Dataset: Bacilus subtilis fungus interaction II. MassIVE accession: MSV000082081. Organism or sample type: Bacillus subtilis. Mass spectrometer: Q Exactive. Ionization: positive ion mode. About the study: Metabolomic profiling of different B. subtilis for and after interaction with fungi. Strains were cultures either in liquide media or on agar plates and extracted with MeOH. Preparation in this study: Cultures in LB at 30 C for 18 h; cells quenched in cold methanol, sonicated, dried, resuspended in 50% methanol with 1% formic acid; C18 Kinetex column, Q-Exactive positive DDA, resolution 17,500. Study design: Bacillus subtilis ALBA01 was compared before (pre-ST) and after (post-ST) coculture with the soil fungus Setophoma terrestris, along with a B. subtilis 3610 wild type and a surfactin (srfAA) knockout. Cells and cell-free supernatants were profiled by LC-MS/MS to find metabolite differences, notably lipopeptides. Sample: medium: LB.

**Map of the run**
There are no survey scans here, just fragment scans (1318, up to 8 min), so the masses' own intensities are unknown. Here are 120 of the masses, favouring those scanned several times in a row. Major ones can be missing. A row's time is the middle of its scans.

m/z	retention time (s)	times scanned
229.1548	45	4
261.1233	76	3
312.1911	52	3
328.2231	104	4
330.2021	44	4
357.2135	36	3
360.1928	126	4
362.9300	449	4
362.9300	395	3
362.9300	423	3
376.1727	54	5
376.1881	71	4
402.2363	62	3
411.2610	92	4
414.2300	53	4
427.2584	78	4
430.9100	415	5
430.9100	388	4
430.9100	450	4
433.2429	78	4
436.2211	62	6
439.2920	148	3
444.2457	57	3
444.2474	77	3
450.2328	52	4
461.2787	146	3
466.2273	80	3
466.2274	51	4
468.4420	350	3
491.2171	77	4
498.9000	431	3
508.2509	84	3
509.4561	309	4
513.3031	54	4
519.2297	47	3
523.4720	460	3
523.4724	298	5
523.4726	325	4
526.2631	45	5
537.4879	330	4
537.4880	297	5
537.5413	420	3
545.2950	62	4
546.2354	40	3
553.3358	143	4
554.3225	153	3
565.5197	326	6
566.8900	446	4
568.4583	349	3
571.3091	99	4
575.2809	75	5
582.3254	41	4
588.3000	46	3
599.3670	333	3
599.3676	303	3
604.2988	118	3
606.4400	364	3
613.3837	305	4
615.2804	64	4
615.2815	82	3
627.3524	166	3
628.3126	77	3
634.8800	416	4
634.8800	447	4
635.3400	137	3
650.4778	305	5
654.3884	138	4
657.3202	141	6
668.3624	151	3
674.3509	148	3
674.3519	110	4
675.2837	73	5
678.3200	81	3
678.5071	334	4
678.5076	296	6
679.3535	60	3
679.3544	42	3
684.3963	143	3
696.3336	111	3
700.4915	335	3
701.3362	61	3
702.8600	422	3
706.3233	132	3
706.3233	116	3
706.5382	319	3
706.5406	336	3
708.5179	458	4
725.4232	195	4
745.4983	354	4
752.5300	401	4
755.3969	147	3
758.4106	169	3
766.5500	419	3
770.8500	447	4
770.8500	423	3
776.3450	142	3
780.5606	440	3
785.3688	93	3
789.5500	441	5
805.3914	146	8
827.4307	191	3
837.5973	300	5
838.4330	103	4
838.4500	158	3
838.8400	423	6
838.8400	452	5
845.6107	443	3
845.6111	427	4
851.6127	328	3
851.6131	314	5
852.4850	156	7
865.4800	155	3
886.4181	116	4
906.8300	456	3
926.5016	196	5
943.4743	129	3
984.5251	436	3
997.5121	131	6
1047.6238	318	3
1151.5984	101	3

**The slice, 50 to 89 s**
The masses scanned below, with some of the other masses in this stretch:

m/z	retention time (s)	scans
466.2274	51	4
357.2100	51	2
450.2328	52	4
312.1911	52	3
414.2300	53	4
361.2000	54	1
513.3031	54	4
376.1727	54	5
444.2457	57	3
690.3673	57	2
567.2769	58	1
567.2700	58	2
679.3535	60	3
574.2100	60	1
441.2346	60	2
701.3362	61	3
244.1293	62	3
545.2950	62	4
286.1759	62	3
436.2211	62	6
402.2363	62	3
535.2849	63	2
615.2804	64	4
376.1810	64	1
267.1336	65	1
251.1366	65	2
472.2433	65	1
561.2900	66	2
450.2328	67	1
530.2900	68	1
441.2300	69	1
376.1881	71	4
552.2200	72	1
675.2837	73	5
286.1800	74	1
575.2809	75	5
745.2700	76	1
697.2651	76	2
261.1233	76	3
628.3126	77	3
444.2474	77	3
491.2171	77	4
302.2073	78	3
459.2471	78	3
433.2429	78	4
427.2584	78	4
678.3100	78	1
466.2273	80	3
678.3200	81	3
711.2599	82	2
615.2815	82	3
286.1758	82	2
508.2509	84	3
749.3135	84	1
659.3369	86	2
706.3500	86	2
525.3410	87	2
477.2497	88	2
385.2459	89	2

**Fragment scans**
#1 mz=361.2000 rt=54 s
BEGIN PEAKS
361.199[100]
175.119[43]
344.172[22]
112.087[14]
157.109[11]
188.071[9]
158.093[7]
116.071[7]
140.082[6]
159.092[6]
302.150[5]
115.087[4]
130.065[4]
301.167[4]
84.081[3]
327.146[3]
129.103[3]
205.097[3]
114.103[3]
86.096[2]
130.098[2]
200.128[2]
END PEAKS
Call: [M+H]+ of C17H24N6O3; a weak lead is N=C(N)NCCCC(N)C(=O)NC(Cc1c[nH]c2ccccc12)C(=O)O or something close to it. Class: Carboxylic acids and derivatives.
Peak formulas, by exact mass: 361.199: precursor | 344.172: C17H22N5O3+ loss of NH3 | 302.150: C16H20N3O3+ loss of CH5N3 | 301.167: C16H21N4O2+ loss of CH4N2O | 205.097: C11H13N2O2+ | 200.128: C10H18NO3+ | 188.071: C11H10NO2+ | 175.119: C6H15N4O2+ | 159.092: C10H11N2+ | 158.093: C6H12N3O2+ | 157.109: C6H13N4O+ | 140.082: C6H10N3O+ | 130.098: C5H12N3O+ | 130.065: C9H8N+ | 129.103: C6H13N2O+ | 116.071: C5H10NO2+ | 115.087: C5H11N2O+ | 114.103: C5H12N3+ | 112.087: C5H10N3+ | 86.096: C5H12N+ | 84.081: C5H10N+

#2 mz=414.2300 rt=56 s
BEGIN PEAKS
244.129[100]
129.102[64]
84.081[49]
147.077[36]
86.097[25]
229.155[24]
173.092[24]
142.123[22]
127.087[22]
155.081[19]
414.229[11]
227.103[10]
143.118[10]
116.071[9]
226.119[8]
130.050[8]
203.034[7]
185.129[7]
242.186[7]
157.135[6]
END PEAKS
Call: Small ions: 173.092 C7H13N2O3+, 155.081 C7H11N2O2+, 147.077 C5H11N2O3+, 143.118 C7H15N2O+, 142.123 C8H16NO+, 130.050 C5H8NO3+, 129.102 C6H13N2O+, 127.087 C6H11N2O+, 116.071 C5H10NO2+, 86.097 C5H12N+, 84.081 C5H10N+. Often a marker: 86.097 (leucine or isoleucine immonium), 84.081 (lysine or pipecolate immonium); isomers are possible.

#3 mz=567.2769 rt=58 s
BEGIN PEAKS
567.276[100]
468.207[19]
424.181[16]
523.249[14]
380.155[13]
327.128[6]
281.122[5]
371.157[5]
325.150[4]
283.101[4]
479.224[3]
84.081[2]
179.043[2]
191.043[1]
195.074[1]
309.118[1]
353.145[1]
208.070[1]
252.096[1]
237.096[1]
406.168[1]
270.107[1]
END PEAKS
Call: Ion C23H40N6NaO9+, likely [M+Na]+ of C23H40N6O9; structure open.
Peak formulas, by exact mass: 567.276: precursor | 523.249: C21H36N6NaO8+ loss of C2H4O | 468.207: C18H31N5NaO8+ loss of C5H9NO | 424.181: C16H27N5NaO7+ | 380.155: C14H23N5NaO6+ | 371.157: C15H23N4O7+ | 353.145: C13H22N4NaO6+ | 327.128: C11H20N4NaO6+ | 283.101: C9H16N4NaO5+ | 270.107: C9H17N3NaO5+ | 252.096: C9H15N3NaO4+ | 237.096: C8H14N4NaO3+ | 208.070: C7H11N3NaO3+ | 195.074: C7H12N2NaO3+ | 191.043: C7H8N2NaO3+ | 179.043: C6H8N2NaO3+ | 84.081: C5H10N+
Ranked candidates for C23H40N6O9 [M+Na]+: CC(C)C(NC(=O)C1CCCN1C(=O)C(NC(=O)C(CCC(N)=O)NC(=O)C(N)C(C)O)C(C)O)C(=O)O (in silico): 18% | something else: 82%

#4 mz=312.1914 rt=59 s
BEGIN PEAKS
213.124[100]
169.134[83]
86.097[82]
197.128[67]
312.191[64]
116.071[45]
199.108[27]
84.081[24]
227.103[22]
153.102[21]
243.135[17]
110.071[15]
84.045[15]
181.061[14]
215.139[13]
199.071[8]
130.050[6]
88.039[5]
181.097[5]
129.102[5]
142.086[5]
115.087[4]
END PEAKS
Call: Ion C15H26N3O4+, likely [M+H]+ of C15H25N3O4; structure open.
Peak formulas, by exact mass: 312.191: precursor | 243.135: C11H19N2O4+ loss of C4H7N | 227.103: C10H15N2O4+ loss of C5H11N | 215.139: C10H19N2O3+ loss of C5H7NO | 213.124: C10H17N2O3+ loss of C5H9NO | 199.108: C9H15N2O3+ | 199.071: C8H11N2O4+ | 197.128: C10H17N2O2+ | 181.097: C9H13N2O2+ | 181.061: C8H9N2O3+ | 169.134: C9H17N2O+ | 153.102: C8H13N2O+ | 142.086: C7H12NO2+ | 130.050: C5H8NO3+ | 129.102: C6H13N2O+ | 116.071: C5H10NO2+ | 115.087: C5H11N2O+ | 110.071: C5H8N3+ | 88.039: C3H6NO2+ | 86.097: C5H12N+ | 84.081: C5H10N+ | 84.045: C4H6NO+

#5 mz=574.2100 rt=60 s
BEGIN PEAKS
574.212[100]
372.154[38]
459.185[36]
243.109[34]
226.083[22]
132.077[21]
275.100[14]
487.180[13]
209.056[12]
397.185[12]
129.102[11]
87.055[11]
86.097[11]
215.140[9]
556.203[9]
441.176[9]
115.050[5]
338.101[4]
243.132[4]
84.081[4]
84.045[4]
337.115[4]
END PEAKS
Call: Small ions: 129.102 C6H13N2O+, 115.050 C4H7N2O2+, 87.055 C3H7N2O+, 86.097 C5H12N+, 84.081 C5H10N+, 84.045 C4H6NO+. Often a marker: 86.097 (leucine or isoleucine immonium); isomers are possible.

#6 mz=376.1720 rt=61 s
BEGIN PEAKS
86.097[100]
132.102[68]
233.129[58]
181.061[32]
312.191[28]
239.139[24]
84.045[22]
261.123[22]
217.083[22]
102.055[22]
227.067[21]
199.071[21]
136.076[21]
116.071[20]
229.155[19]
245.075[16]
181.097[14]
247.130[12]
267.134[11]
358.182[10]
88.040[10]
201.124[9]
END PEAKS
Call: Ion C15H26N3O8+, likely [M+H]+ of C15H25N3O8; structure open.
Peak formulas, by exact mass: 267.134: C13H19N2O4+ | 261.123: C14H17N2O3+ | 247.130: C10H19N2O5+ | 239.139: C12H19N2O3+ | 233.129: C13H17N2O2+ | 229.155: C11H21N2O3+ | 227.067: C9H11N2O5+ | 217.083: C8H13N2O5+ | 201.124: C9H17N2O3+ | 199.071: C8H11N2O4+ | 181.097: C9H13N2O2+ | 181.061: C8H9N2O3+ | 136.076: C8H10NO+ | 132.102: C6H14NO2+ | 116.071: C5H10NO2+ | 102.055: C4H8NO2+ | 88.040: C3H6NO2+ | 86.097: C5H12N+ | 84.045: C4H6NO+

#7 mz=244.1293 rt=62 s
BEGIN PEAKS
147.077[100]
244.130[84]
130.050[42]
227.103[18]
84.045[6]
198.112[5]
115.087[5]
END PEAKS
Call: [M+H]+ of C10H17N3O4; a weak lead is Pro-Gln, NC(=O)CCC(NC(=O)C1CCCN1)C(=O)O or something close to it. Class: Carboxylic acids and derivatives.
Peak formulas, by exact mass: 244.130: precursor | 227.103: C10H15N2O4+ loss of NH3 | 147.077: C5H11N2O3+ loss of C5H7NO | 130.050: C5H8NO3+ | 115.087: C5H11N2O+ | 84.045: C4H6NO+

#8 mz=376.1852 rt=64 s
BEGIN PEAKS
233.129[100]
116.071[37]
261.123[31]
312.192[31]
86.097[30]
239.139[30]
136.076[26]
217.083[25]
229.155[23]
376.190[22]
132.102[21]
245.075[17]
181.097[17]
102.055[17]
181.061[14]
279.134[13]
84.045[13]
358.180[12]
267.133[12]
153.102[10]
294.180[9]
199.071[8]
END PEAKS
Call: Small ions: 153.102 C8H13N2O+, 136.076 C8H10NO+, 132.102 C6H14NO2+, 116.071 C5H10NO2+, 102.055 C4H8NO2+, 86.097 C5H12N+, 84.045 C4H6NO+. Often a marker: 136.076 (tyrosine immonium), 86.097 (leucine or isoleucine immonium); isomers are possible.

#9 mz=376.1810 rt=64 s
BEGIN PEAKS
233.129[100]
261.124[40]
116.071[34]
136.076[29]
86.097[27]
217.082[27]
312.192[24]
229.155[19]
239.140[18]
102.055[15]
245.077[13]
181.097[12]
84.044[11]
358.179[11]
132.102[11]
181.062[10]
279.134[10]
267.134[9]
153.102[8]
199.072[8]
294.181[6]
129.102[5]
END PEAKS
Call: Small ions: 153.102 C8H13N2O+, 136.076 C8H10NO+, 132.102 C6H14NO2+, 129.102 C6H13N2O+, 116.071 C5H10NO2+, 102.055 C4H8NO2+, 86.097 C5H12N+, 84.044 C4H6NO+. Often a marker: 136.076 (tyrosine immonium), 86.097 (leucine or isoleucine immonium); isomers are possible.

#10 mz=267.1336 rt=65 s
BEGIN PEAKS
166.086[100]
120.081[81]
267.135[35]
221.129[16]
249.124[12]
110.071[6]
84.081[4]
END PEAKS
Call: Likely H-Thr-Phe-OH, CC(O)C(N)C(=O)NC(Cc1ccccc1)C(=O)O or a close isomer (C13H18N2O4, [M+H]+). Class: Carboxylic acids and derivatives.
Peak formulas, by exact mass: 267.135: precursor | 249.124: C13H17N2O3+ loss of H2O | 221.129: C12H17N2O2+ loss of CH2O2 | 166.086: C9H12NO2+ | 120.081: C8H10N+ | 84.081: C5H10N+

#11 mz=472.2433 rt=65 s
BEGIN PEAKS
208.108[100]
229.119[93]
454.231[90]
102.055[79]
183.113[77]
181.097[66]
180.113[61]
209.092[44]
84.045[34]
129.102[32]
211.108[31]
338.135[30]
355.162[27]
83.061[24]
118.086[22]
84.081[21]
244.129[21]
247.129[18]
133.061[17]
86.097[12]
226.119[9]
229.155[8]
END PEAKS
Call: Small ions: 129.102 C6H13N2O+, 118.086 C5H12NO2+, 102.055 C4H8NO2+, 86.097 C5H12N+, 84.081 C5H10N+, 84.045 C4H6NO+, 83.061 C4H7N2+. Often a marker: 84.081 (lysine or pipecolate immonium), 84.045 (glutamate or glutamine fragment); isomers are possible.

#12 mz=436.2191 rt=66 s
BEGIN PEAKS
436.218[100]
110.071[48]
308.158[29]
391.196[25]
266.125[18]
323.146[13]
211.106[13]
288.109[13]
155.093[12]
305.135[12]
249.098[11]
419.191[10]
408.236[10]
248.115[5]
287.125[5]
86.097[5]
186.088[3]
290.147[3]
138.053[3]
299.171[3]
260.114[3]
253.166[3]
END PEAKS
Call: Small ions: 155.093 C6H11N4O+, 110.071 C5H8N3+, 86.097 C5H12N+. Often a marker: 110.071 (histidine immonium); isomers are possible.

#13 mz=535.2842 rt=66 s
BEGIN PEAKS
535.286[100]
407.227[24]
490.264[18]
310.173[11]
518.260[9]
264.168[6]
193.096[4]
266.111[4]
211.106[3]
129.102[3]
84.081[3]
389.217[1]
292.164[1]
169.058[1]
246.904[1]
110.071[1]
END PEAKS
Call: Ion formula probably C23H40N6NaO7+.
Peak formulas, by exact mass: 535.286: precursor | 518.260: C23H37N5NaO7+ loss of NH3 | 490.264: C22H37N5NaO6+ loss of CH3NO | 407.227: C18H32N4NaO5+ | 389.217: C18H30N4NaO4+ | 292.164: C13H23N3NaO3+ | 266.111: C10H17N3NaO4+ | 264.168: C12H23N3NaO2+ | 211.106: C8H16N2NaO3+ | 193.096: C8H14N2NaO2+ | 169.058: C5H10N2NaO3+ | 129.102: C6H13N2O+ | 110.071: C5H8N3+ | 84.081: C5H10N+

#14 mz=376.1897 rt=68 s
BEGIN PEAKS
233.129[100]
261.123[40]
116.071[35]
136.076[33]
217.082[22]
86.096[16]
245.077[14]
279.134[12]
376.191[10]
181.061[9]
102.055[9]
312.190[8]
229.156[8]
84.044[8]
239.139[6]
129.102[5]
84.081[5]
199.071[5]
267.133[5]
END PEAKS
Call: Ranked ion formulas (unconfirmed): C16H30N3O5S+, score 0.55. If right, neutral C16H29N3O5S, [M+H]+. Under C16H30N3O5S+: fragments: 279.134 C14H19N2O4+, 261.123 C14H17N2O3+, 239.139 C12H19N2O3+, 233.129 C13H17N2O2+, 217.082 C8H13N2O5+, 199.071 C8H11N2O4+, 181.061 C8H9N2O3+, 136.076 C8H10NO+, 129.102 C6H13N2O+, 116.071 C5H10NO2+, 102.055 C4H8NO2+, 86.096 C5H12N+, 84.081 C5H10N+, 84.044 C4H6NO+.

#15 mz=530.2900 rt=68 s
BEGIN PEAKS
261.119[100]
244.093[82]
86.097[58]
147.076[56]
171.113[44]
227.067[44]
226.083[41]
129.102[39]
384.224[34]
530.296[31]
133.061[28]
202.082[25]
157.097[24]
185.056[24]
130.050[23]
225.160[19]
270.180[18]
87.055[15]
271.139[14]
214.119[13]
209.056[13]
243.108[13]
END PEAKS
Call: Small ions: 171.113 C8H15N2O2+, 157.097 C7H13N2O2+, 147.076 C5H11N2O3+, 130.050 C5H8NO3+, 129.102 C6H13N2O+, 87.055 C3H7N2O+, 86.097 C5H12N+. Often a marker: 86.097 (leucine or isoleucine immonium); isomers are possible. Ranked ion formulas (unconfirmed): C25H44N3O7S+, score 0.46.

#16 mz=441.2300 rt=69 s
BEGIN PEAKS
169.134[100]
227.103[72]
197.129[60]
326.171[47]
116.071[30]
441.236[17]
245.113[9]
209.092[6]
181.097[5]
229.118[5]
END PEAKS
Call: Small ions: 169.134 C9H17N2O+, 116.071 C5H10NO2+.

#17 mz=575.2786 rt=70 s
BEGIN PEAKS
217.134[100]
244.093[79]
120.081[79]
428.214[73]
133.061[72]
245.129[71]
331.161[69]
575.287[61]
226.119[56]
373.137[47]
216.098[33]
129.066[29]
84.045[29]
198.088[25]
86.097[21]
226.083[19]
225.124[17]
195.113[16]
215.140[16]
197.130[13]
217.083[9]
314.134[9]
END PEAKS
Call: Small ions: 129.066 C5H9N2O2+, 120.081 C8H10N+, 86.097 C5H12N+, 84.045 C4H6NO+. Often a marker: 120.081 (phenylalanine immonium), 86.097 (leucine or isoleucine immonium), 84.045 (glutamate or glutamine fragment); isomers are possible.

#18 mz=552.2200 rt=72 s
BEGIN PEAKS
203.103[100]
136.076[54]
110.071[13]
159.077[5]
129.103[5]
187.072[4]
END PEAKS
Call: Small ions: 159.077 C6H11N2O3+, 136.076 C8H10NO+, 110.071 C5H8N3+. Often a marker: 136.076 (tyrosine immonium); isomers are possible. Ranked ion formulas (unconfirmed): C25H34N3O11+, score 0.26.

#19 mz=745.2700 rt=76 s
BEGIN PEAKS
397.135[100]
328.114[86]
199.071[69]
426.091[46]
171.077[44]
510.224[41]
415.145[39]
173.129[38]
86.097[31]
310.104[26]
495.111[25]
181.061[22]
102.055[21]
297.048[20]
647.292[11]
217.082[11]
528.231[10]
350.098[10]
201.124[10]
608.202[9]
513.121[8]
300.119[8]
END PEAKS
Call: Losses from the precursor: H3PO4 to 647.292. Small ions: 173.129 C8H17N2O2+, 171.077 C7H11N2O3+, 102.055 C4H8NO2+, 86.097 C5H12N+. Often a marker: 86.097 (leucine or isoleucine immonium); isomers are possible.

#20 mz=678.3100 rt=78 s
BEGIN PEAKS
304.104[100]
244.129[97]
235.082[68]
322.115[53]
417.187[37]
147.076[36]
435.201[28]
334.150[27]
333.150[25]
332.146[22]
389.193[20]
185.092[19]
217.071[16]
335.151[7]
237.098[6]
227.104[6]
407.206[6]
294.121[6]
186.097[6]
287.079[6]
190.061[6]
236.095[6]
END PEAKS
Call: Small ions: 147.076 C5H11N2O3+.

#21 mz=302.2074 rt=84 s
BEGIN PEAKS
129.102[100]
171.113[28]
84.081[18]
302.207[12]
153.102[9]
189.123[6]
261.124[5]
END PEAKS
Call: Ion C14H28N3O4+, likely [M+H]+ of C14H27N3O4; structure open. Class: Carboxylic acids and derivatives.
Peak formulas, by exact mass: 302.207: precursor | 189.123: C8H17N2O3+ | 171.113: C8H15N2O2+ | 153.102: C8H13N2O+ | 129.102: C6H13N2O+ | 84.081: C5H10N+
Ranked candidates for C14H27N3O4 [M+H]+: CC(=O)NC(CCCCN)C(=O)NC(CC(C)C)C(=O)O (in silico): 8% | CCC(C)C(NC(=O)C(CCCCN)NC(C)=O)C(=O)O (in silico): 3% | something else: 89%

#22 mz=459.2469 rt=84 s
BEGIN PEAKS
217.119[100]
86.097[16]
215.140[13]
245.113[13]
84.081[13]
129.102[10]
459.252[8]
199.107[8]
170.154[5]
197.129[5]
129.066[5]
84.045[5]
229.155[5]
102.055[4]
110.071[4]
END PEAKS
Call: Small ions: 170.154 C10H20NO+, 129.102 C6H13N2O+, 86.097 C5H12N+, 84.081 C5H10N+. Often a marker: 86.097 (leucine or isoleucine immonium); isomers are possible.

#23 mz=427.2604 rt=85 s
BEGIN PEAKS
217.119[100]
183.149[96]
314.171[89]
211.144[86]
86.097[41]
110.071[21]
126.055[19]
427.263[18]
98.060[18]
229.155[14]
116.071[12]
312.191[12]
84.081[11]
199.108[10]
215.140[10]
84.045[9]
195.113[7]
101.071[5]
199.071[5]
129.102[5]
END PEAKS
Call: Small ions: 126.055 C6H8NO2+, 116.071 C5H10NO2+, 110.071 C5H8N3+, 98.060 C5H8NO+, 86.097 C5H12N+, 84.081 C5H10N+, 84.045 C4H6NO+. Often a marker: 110.071 (histidine immonium), 86.097 (leucine or isoleucine immonium); isomers are possible.

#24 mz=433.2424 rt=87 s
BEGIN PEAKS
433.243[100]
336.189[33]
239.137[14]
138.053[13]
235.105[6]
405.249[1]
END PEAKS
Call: [M+Na]+ of C20H34N4O5; a weak lead is CC(C)C(N)C(=O)NC(C(=O)N1CCCC1C(=O)N1CCCC1C(=O)O)C(C)C or something close to it. Class: Polypeptides.
Peak formulas, by exact mass: 433.243: precursor | 405.249: C19H34N4NaO4+ loss of CO | 336.189: C15H27N3NaO4+ loss of C5H7NO | 239.137: C10H20N2NaO3+ | 235.105: C10H16N2NaO3+ | 138.053: C5H9NNaO2+

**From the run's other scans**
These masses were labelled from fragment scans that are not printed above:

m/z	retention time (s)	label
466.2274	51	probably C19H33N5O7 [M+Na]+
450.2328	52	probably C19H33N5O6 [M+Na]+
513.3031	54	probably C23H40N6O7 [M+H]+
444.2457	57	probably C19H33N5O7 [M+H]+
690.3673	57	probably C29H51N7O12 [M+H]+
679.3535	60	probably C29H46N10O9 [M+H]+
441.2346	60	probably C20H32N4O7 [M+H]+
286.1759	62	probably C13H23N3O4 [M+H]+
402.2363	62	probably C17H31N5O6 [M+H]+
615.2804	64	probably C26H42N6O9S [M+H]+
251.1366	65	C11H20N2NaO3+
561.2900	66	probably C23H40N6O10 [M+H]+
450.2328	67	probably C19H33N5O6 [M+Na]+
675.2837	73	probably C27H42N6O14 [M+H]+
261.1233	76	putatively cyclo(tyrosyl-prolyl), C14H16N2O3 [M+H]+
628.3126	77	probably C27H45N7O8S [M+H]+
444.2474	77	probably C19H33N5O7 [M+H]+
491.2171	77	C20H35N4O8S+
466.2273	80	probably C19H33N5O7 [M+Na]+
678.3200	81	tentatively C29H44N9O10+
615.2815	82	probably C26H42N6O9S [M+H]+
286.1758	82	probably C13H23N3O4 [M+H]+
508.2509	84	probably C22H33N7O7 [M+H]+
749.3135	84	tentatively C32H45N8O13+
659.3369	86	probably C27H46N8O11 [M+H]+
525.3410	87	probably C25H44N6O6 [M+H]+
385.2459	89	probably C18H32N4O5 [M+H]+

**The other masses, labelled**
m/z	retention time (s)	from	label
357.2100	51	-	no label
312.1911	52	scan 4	probably C15H25N3O4 [M+H]+
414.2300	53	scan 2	no label
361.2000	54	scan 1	tentatively N=C(N)NCCCC(N)C(=O)NC(Cc1c[nH]c2ccccc12)C(=O)O or an isomer, C17H24N6O3 [M+H]+
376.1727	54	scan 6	probably C15H25N3O8 [M+H]+
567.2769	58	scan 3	probably C23H40N6O9 [M+Na]+
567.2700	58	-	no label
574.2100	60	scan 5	no label
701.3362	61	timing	probably [M+Na]+ of the molecule that gives 679.3535 (C29H46N10O9)
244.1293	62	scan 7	tentatively Pro-Gln or an isomer, C10H17N3O4 [M+H]+
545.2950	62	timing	probably [M+H]+ of the molecule that gives 567.2769 (C23H40N6O9)
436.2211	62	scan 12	no label
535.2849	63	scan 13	tentatively C23H40N6NaO7+
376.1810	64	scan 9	no label
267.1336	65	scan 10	likely H-Thr-Phe-OH or an isomer, C13H18N2O4 [M+H]+
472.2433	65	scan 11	no label
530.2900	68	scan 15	no label
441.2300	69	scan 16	no label
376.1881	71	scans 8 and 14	no label
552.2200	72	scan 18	no label
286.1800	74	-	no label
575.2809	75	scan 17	no label
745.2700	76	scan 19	no label
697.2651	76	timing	probably [M+Na]+ of the molecule that gives 675.2837 (C27H42N6O14)
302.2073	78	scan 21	probably C14H27N3O4 [M+H]+
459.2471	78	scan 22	no label
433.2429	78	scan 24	tentatively CC(C)C(N)C(=O)NC(C(=O)N1CCCC1C(=O)N1CCCC1C(=O)O)C(C)C or an isomer, C20H34N4O5 [M+Na]+
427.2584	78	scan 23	no label
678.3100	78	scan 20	no label
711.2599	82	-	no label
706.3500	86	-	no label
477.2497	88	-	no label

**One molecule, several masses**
- At 58 s, 2 masses probably come from one molecule, C23H40N6O9: 567.2769 [M+Na]+ and 545.2950 [M+H]+.
- At 60 s, 2 masses probably come from one molecule, C29H46N10O9: 679.3535 [M+H]+ and 701.3362 [M+Na]+.
- At 73 s, 2 masses probably come from one molecule, C27H42N6O14: 675.2837 [M+H]+ and 697.2651 [M+Na]+.